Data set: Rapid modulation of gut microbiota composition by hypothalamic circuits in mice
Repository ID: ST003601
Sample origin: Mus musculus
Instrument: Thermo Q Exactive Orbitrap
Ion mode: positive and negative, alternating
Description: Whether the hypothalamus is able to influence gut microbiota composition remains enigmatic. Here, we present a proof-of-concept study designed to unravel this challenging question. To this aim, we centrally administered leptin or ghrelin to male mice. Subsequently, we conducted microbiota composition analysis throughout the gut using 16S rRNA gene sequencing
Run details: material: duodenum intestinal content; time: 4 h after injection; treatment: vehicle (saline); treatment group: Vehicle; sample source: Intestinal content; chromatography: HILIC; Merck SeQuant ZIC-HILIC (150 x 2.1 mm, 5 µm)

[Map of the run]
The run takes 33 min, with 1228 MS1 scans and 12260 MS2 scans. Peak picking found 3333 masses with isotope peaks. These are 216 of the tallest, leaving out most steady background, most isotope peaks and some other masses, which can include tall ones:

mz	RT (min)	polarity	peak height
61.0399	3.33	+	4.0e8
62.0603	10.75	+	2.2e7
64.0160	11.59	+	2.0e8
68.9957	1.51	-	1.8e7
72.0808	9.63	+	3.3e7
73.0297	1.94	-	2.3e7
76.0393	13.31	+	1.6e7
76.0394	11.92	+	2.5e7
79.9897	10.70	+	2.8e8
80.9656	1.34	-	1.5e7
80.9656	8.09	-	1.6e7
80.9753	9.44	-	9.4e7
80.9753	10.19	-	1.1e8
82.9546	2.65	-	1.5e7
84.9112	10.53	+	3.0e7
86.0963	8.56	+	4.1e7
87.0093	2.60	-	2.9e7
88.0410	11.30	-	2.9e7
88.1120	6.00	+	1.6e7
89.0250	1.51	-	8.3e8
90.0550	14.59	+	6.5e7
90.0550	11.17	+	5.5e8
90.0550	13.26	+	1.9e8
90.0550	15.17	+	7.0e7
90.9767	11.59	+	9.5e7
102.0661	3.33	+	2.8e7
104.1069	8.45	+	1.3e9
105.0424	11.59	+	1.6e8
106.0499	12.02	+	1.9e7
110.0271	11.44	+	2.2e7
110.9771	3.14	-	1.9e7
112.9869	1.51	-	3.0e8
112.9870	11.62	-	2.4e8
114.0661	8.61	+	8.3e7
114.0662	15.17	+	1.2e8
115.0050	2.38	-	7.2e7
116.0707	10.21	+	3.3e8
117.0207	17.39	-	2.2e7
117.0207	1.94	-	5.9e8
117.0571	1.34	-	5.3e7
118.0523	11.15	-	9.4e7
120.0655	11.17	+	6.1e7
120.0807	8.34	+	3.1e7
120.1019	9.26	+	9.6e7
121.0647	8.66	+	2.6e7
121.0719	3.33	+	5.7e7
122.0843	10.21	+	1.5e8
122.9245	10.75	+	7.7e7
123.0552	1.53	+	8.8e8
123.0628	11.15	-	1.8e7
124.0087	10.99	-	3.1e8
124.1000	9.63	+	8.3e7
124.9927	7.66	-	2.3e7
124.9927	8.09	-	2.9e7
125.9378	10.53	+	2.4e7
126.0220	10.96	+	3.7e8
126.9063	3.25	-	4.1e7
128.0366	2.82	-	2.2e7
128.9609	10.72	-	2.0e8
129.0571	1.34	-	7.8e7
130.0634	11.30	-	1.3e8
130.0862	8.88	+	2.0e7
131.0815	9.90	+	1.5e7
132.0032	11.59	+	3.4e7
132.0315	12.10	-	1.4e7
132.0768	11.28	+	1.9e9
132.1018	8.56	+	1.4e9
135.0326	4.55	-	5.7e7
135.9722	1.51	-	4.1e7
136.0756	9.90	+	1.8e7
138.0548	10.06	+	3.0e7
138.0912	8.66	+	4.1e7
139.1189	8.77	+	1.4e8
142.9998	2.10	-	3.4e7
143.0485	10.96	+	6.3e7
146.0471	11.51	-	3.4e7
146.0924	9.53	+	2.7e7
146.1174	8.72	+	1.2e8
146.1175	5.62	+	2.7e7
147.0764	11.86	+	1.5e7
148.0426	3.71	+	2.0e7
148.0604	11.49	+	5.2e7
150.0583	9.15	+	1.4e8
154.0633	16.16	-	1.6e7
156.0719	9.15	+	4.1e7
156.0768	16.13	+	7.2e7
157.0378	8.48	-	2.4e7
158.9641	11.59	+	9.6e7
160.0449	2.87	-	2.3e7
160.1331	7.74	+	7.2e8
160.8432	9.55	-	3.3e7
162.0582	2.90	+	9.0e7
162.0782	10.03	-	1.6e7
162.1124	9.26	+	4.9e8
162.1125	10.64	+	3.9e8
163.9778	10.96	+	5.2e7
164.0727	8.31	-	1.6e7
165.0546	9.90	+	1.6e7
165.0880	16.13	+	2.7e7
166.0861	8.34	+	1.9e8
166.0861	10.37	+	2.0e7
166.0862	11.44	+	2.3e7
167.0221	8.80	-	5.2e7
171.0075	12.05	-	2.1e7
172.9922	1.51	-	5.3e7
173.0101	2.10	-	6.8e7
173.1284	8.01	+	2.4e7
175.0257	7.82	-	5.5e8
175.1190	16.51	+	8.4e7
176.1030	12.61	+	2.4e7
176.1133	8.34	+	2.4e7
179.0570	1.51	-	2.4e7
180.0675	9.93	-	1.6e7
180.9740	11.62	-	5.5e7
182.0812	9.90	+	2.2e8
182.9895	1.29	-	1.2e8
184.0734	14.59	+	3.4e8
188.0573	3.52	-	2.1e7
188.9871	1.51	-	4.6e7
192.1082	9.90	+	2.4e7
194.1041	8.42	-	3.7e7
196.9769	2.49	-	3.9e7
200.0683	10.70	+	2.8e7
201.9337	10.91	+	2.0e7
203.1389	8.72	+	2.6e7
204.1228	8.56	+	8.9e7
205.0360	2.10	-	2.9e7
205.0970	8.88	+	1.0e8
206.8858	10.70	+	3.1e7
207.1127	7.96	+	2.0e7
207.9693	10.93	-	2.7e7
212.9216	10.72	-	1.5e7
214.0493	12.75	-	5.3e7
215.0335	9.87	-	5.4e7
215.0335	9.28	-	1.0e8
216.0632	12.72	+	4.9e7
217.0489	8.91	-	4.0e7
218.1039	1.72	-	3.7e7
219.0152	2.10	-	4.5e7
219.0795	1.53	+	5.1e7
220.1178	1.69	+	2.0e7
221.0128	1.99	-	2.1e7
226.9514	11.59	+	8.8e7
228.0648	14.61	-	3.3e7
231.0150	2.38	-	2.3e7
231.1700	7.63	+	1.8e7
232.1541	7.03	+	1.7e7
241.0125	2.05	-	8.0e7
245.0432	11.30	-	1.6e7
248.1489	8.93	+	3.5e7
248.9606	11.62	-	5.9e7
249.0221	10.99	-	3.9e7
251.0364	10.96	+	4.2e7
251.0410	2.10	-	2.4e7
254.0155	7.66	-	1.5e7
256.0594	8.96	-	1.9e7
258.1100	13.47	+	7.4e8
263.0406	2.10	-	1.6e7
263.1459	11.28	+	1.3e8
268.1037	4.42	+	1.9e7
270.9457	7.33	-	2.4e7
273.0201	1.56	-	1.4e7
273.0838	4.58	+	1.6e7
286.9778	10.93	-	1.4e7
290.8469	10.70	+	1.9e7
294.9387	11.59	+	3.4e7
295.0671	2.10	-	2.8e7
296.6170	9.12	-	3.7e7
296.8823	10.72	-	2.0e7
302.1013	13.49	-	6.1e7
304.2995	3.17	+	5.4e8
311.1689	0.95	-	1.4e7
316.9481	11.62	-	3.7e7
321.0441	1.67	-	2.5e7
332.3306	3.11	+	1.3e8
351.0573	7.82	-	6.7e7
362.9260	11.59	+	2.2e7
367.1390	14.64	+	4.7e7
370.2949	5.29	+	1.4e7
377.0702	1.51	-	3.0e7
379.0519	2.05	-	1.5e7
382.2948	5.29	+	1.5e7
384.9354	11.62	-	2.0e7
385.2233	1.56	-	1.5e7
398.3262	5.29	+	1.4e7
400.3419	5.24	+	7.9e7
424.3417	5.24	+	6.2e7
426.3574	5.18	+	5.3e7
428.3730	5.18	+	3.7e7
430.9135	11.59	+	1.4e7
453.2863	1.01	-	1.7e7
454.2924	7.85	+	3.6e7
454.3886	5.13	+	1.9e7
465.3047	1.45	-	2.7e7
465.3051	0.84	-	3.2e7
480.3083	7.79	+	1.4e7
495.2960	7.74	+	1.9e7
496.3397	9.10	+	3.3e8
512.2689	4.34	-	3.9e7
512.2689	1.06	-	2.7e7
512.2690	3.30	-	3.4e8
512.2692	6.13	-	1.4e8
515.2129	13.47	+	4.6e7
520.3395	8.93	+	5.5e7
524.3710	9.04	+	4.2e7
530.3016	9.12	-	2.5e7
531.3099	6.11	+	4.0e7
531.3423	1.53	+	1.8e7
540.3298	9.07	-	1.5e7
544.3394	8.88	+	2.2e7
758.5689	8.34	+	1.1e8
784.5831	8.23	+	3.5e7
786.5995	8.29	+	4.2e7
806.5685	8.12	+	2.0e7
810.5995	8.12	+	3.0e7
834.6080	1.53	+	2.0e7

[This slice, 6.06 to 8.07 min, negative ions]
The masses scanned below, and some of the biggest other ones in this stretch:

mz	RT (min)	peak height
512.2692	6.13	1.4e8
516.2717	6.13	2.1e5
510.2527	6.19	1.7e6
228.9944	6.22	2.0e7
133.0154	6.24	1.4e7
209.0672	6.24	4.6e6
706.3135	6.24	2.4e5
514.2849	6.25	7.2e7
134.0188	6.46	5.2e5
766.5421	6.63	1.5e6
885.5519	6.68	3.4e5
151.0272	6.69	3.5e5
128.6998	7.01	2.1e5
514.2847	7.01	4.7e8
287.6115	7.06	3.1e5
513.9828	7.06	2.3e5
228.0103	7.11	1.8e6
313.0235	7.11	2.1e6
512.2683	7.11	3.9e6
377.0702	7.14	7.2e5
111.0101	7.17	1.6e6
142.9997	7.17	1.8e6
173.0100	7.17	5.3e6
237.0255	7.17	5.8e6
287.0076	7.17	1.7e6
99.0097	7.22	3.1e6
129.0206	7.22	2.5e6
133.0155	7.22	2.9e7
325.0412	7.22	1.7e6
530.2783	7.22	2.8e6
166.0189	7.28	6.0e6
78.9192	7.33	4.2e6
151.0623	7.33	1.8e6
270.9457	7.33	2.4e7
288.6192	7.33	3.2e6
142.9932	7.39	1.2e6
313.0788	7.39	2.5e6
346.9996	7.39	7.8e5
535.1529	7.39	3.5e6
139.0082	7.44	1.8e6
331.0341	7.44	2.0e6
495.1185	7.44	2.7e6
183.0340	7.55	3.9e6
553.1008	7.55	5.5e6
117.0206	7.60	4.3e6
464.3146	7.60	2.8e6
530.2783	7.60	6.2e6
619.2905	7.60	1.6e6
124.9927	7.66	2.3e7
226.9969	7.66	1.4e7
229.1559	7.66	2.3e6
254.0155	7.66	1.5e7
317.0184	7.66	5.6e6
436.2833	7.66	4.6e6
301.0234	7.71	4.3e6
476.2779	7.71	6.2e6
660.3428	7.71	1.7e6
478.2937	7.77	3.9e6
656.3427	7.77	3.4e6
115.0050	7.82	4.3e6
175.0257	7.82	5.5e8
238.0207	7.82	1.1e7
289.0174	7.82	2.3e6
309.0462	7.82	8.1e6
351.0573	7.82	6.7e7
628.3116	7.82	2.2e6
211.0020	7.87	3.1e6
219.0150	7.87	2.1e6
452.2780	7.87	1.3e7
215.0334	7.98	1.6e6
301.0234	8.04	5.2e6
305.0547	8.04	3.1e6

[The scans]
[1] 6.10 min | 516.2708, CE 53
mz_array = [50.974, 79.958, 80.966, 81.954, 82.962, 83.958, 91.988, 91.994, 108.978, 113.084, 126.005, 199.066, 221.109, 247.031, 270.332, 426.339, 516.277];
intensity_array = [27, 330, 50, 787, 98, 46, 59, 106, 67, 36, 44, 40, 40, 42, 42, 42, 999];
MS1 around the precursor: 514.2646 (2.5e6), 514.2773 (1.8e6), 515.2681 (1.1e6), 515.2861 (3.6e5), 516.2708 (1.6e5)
Ion formula probably C26H43O8S-. The selected precursor is its M+1 isotope peak.

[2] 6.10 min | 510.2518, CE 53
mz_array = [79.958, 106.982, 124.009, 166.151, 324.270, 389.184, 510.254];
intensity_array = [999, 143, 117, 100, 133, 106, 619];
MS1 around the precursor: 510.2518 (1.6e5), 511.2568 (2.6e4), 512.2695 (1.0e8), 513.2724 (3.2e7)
Ion formula probably C26H40NO7S-. Class: Steroids and steroid derivatives.
Assigned peaks: 510.254 C26H40NO7S- (precursor); 389.184 C21H27NO6-•; 324.270 C23H34N-; 106.982 C2H3O3S-

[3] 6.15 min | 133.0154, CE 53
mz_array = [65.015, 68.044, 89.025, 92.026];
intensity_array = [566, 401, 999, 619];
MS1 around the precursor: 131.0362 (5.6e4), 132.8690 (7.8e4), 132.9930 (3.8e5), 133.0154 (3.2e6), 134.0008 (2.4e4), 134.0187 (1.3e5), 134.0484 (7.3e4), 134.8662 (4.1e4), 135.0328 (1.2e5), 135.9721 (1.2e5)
Ion formula probably C5HN4O-. This scan alone may not settle the call.

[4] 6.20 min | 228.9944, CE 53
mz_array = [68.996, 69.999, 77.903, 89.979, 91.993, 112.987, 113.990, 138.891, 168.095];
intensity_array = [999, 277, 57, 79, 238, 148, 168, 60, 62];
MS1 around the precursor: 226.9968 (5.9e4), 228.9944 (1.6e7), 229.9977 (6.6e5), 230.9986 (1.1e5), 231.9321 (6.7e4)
Composition C4H3F6O4-; not identified further. Class: Organooxygen compounds. This scan alone may not settle the call.
Assigned peaks: 68.996 CF3-

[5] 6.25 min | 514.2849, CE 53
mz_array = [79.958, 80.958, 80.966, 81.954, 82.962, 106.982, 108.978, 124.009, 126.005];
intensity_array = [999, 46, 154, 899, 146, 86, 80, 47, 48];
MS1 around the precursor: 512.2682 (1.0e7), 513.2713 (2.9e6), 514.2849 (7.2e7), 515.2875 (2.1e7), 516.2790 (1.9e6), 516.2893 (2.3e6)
C26H44NO7S-; most likely C26H45NO7S as [M-H]-. No structure assigned. Class: Steroids and steroid derivatives.
Assigned peaks: 126.005 CH4NO6-; 80.966 HO3S-
Candidates for C26H45NO7S [M-H]-, with the chance of each: taurohyocholic acid, CC(CCC(=O)NCCS(=O)(=O)O)C1CCC2C3C(O)C(O)C4CC(O)CCC4(C)C3CCC12C (7%); Taurocholic acid, CC(CCC(=O)NCCS(=O)(=O)O)C1CCC2C3C(O)CC4CC(O)CCC4(C)C3CC(O)C12C (6%); CC(CCC(=O)NCCS(=O)(=O)O)C1CCC2C3(O)CCC4CC(O)CCC4(C)C3CC(O)C12C (4%); none of these (83%)

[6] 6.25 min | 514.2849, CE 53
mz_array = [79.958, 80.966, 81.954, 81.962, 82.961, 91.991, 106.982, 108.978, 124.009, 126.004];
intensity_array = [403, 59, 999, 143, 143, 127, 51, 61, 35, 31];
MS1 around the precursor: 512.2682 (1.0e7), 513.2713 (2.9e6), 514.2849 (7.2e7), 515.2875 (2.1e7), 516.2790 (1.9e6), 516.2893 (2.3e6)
Ion formula probably C26H44NO7S-. Some main peaks are unassigned, so the spectrum may be mixed.

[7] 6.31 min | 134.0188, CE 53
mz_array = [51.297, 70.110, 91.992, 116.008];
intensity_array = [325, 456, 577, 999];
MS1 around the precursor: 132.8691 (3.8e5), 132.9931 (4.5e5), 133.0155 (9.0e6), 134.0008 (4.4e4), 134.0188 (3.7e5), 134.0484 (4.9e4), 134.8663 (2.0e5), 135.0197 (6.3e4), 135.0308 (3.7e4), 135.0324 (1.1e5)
Ion formula probably C5HN4O-. The selected precursor is its M+1 isotope peak.

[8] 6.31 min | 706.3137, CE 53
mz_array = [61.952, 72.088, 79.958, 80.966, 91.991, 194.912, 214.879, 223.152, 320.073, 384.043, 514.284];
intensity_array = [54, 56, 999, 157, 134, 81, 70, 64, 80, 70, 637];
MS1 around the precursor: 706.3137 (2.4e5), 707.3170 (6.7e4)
Formula candidates: C39H46F2N3O5S- 0.21.

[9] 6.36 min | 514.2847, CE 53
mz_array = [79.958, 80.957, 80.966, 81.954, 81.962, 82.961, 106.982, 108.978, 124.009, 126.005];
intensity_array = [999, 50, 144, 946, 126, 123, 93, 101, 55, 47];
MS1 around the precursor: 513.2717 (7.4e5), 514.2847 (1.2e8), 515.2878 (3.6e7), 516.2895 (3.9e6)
C26H44NO7S-; most likely C26H45NO7S as [M-H]-. No structure assigned. Class: Steroids and steroid derivatives.
Assigned peaks: 126.005 CH4NO6-; 80.966 HO3S-
Candidates for C26H45NO7S [M-H]-, with the chance of each: taurohyocholic acid, CC(CCC(=O)NCCS(=O)(=O)O)C1CCC2C3C(O)C(O)C4CC(O)CCC4(C)C3CCC12C (7%); Taurocholic acid, CC(CCC(=O)NCCS(=O)(=O)O)C1CCC2C3C(O)CC4CC(O)CCC4(C)C3CC(O)C12C (6%); CC(CCC(=O)NCCS(=O)(=O)O)C1CCC2C3(O)CCC4CC(O)CCC4(C)C3CC(O)C12C (4%); none of these (83%)

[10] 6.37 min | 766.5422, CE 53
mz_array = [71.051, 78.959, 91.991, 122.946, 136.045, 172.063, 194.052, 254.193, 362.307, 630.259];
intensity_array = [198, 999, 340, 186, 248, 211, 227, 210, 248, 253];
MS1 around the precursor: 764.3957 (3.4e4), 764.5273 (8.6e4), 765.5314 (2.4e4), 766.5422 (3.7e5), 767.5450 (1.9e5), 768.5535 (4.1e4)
Low-mass fragments fit 172.063 C8H6N5-, 71.051 C4H7O-.

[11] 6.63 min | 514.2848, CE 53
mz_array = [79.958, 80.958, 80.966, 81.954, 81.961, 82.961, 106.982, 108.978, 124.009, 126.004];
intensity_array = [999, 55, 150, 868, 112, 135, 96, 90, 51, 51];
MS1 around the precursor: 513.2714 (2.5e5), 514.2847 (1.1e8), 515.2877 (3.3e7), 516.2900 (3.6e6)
C26H44NO7S-; most likely C26H45NO7S as [M-H]-. No structure assigned. Class: Steroids and steroid derivatives.
Assigned peaks: 126.004 CH4NO6-; 80.966 HO3S-
Candidates for C26H45NO7S [M-H]-, with the chance of each: taurohyocholic acid, CC(CCC(=O)NCCS(=O)(=O)O)C1CCC2C3C(O)C(O)C4CC(O)CCC4(C)C3CCC12C (7%); Taurocholic acid, CC(CCC(=O)NCCS(=O)(=O)O)C1CCC2C3C(O)CC4CC(O)CCC4(C)C3CC(O)C12C (6%); CC(CCC(=O)NCCS(=O)(=O)O)C1CCC2C3(O)CCC4CC(O)CCC4(C)C3CC(O)C12C (4%); none of these (83%)

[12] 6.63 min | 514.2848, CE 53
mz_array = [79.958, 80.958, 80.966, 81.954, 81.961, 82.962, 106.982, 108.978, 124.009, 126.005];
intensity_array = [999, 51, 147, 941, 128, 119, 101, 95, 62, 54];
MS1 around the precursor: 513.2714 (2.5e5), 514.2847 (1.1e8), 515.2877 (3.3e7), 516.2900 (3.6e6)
[M-H]- of C26H45NO7S; probably Taurocholic acid, CC(CCC(=O)NCCS(=O)(=O)O)C1CCC2C3C(O)CC4CC(O)CCC4(C)C3CC(O)C12C or a near isomer.

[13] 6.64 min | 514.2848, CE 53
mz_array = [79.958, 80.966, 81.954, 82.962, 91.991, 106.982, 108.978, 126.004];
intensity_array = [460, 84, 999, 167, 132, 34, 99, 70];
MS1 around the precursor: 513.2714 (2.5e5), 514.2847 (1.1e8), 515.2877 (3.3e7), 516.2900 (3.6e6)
Ion formula probably C26H44NO7S-. Some main peaks are unassigned, so the spectrum may be mixed.

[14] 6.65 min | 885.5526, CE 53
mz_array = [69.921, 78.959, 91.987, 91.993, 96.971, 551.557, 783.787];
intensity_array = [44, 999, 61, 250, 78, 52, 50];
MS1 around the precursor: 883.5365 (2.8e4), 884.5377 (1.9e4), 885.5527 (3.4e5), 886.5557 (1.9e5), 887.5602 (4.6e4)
Probably PI 38:4, C47H83O13P, as [M-H]-. This scan alone may not settle the call.
Assigned peaks: 551.557 C40H71-; 96.971 H2O4P-; 78.959 O3P-

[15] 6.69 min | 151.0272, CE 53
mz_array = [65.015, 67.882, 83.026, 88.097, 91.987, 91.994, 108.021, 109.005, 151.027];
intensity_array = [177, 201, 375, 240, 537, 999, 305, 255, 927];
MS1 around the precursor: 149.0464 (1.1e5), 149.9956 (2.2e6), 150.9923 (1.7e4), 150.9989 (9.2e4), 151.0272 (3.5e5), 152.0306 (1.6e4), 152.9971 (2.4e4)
Mass differences fit HNCO to 108.021. Low-mass fragments fit 108.021 C4H2N3O-.

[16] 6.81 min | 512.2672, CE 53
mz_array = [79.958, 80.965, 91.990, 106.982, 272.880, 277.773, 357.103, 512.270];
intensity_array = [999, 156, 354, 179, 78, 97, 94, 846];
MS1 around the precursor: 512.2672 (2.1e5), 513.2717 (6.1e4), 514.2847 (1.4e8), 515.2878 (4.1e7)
Ion formula probably C26H42NO7S-. This scan alone may not settle the call.
Assigned peaks: 512.270 C26H42NO7S- (precursor); 80.965 HO3S-

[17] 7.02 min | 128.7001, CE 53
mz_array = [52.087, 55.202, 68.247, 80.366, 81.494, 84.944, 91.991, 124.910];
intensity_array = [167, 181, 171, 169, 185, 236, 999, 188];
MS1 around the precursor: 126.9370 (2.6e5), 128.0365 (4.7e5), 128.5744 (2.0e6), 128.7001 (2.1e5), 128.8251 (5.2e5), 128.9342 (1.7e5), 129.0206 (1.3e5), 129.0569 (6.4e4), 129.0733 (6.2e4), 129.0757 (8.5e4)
Likely inorganic or metal-containing ion. This scan alone may not settle the call. The spectrum may be mixed.

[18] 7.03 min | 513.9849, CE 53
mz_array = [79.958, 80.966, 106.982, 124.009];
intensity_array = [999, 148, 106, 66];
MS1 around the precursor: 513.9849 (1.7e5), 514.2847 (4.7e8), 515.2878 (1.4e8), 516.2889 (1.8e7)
Likely inorganic or metal-containing ion. The spectrum may be mixed.

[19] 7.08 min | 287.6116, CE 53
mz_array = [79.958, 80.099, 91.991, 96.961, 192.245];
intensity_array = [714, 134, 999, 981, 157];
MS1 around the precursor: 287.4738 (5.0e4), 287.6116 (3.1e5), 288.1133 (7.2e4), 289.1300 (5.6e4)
Likely inorganic or metal-containing ion. This scan alone may not settle the call.

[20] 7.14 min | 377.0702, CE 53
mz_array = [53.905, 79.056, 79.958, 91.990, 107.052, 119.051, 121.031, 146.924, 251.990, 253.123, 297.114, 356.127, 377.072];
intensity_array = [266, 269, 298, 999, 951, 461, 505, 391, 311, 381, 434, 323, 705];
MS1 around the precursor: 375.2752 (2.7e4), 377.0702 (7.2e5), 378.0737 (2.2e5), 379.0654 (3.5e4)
Composition C18H17O7S-; not identified further. This scan alone may not settle the call.

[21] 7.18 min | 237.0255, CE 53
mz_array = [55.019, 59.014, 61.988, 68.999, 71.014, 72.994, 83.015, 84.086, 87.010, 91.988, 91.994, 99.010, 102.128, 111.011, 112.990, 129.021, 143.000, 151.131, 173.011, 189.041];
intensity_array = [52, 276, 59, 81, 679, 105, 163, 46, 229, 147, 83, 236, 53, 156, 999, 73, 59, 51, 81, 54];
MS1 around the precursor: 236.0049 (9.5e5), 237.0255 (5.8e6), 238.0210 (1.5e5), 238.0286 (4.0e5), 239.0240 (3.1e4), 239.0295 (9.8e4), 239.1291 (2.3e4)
Composition C7H9O9-; not identified further. This ion alone may not settle the call.

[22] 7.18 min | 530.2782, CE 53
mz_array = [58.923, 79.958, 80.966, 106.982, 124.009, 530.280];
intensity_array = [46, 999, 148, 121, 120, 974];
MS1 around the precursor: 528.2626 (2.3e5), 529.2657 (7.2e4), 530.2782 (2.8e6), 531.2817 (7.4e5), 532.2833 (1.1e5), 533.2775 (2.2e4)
C26H44NO8S-; most likely C26H45NO8S as [M-H]-. No structure assigned. Class: Steroids and steroid derivatives.
Assigned peaks: 530.280 C26H44NO8S- (precursor); 80.966 HO3S-

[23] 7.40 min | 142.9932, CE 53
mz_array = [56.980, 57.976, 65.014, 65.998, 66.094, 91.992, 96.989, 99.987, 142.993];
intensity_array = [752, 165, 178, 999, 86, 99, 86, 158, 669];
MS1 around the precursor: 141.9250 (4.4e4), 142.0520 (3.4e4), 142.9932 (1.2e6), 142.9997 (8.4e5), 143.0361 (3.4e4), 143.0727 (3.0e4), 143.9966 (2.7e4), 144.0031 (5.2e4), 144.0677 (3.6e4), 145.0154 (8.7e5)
Ion formula probably C4H3N2O2S-.
Assigned peaks: 142.993 C4H3N2O2S- (precursor); 99.987 C3H2NOS- (HNCO lost); 65.998 C3NO- (CH3NOS lost); 65.014 C3HN2- (CH2O2S lost); 57.976 CNS- (C3H3NO2 lost); 56.980 C2HS- (C2H2N2O2 lost)

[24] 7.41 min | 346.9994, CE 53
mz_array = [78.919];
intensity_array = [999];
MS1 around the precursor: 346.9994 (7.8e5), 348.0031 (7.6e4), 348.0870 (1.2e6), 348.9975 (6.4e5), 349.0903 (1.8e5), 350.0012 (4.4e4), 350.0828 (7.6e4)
Likely inorganic or metal-containing ion.

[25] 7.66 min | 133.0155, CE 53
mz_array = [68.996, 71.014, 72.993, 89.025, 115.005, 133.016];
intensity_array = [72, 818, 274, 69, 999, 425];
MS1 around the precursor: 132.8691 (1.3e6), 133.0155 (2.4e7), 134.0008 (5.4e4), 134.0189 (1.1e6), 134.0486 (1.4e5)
Mass differences fit H2O to 115.005. Low-mass fragments fit 89.025 C3H5O3-, 72.993 C2HO3-, 71.014 C3H3O2-.

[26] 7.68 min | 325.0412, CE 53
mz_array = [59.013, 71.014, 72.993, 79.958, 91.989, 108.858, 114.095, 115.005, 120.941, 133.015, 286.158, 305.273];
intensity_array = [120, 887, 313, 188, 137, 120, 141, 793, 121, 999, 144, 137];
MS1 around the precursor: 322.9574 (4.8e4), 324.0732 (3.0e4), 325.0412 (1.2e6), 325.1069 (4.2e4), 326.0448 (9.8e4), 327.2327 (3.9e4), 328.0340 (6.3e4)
Low-mass fragments fit 72.993 C2HO3-, 71.014 C3H3O2-.

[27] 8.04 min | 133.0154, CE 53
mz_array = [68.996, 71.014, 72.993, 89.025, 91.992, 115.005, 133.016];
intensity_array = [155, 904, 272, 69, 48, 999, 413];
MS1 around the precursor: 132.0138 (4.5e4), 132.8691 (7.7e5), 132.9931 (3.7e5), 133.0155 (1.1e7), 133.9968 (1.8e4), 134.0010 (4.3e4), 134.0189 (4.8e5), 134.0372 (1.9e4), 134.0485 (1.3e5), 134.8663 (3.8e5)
Ion formula probably C5HN4O-. This scan alone may not settle the call.

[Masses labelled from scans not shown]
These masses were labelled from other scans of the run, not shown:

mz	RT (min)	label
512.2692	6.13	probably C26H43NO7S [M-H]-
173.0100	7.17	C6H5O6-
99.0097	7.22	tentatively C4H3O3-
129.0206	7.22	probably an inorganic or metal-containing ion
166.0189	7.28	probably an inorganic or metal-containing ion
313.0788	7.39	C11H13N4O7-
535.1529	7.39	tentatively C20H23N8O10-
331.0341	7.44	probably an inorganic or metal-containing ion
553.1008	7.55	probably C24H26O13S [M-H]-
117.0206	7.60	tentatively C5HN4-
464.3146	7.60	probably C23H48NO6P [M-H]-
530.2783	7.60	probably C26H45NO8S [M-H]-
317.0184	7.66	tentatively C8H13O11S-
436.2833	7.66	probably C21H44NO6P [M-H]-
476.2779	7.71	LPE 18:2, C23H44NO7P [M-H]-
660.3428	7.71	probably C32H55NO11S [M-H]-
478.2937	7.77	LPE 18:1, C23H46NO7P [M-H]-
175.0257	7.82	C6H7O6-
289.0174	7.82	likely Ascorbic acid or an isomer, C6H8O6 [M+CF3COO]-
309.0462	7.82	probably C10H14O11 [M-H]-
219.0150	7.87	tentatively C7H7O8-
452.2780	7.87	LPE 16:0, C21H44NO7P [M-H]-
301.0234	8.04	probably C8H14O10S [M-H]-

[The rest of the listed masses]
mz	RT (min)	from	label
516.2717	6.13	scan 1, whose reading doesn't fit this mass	unknown
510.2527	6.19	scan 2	tentatively C26H40NO7S-
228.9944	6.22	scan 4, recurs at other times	probably C4H3F6O4- (perhaps background, or a peak's tail)
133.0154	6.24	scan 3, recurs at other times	tentatively C5HN4O- (perhaps background, or a peak's tail)
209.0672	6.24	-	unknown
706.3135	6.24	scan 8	unknown
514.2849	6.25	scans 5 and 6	probably C26H45NO7S [M-H]-
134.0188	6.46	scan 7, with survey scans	probably an isotope peak of 133.0154
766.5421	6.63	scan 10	unknown
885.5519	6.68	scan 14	likely PI 38:4, C47H83O13P [M-H]-
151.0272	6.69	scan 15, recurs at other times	unknown (perhaps background, or a peak's tail)
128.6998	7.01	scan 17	probably an inorganic or metal-containing ion
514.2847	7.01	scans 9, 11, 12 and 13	likely Taurocholic acid or an isomer, C26H45NO7S [M-H]-
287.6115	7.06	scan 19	probably an inorganic or metal-containing ion
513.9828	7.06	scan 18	probably an inorganic or metal-containing ion
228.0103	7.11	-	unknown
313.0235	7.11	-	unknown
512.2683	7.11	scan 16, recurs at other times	tentatively C26H42NO7S- (perhaps background, or a peak's tail)
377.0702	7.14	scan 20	probably C18H17O7S-
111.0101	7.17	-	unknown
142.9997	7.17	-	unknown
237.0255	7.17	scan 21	probably C7H9O9-
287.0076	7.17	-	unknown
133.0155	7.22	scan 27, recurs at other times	tentatively C5HN4O- (perhaps background, or a peak's tail)
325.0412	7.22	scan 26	unknown
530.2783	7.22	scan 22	probably C26H45NO8S [M-H]-
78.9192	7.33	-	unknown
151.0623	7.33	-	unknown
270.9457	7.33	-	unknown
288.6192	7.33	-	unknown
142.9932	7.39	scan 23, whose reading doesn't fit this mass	unknown
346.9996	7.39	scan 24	probably an inorganic or metal-containing ion
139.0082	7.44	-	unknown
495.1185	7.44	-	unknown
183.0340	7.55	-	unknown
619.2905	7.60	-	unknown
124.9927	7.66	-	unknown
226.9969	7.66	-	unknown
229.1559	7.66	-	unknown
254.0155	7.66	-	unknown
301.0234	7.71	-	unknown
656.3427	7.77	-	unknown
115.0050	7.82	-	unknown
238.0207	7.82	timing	probably [M+NO3]- of the molecule that gives 289.0174 (likely Ascorbic acid or an isomer)
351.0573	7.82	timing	probably [2M-H]- of the molecule that gives 289.0174 (likely Ascorbic acid or an isomer)
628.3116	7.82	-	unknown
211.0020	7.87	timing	probably [M+Cl]- of the molecule that gives 289.0174 (likely Ascorbic acid or an isomer)
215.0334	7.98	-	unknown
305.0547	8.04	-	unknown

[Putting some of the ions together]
- At 7.82 min, 4 masses probably come from one molecule, likely Ascorbic acid or an isomer (C6H8O6): 289.0174 [M+CF3COO]-, 211.0020 [M+Cl]-, 238.0207 [M+NO3]- and 351.0573 [2M-H]-.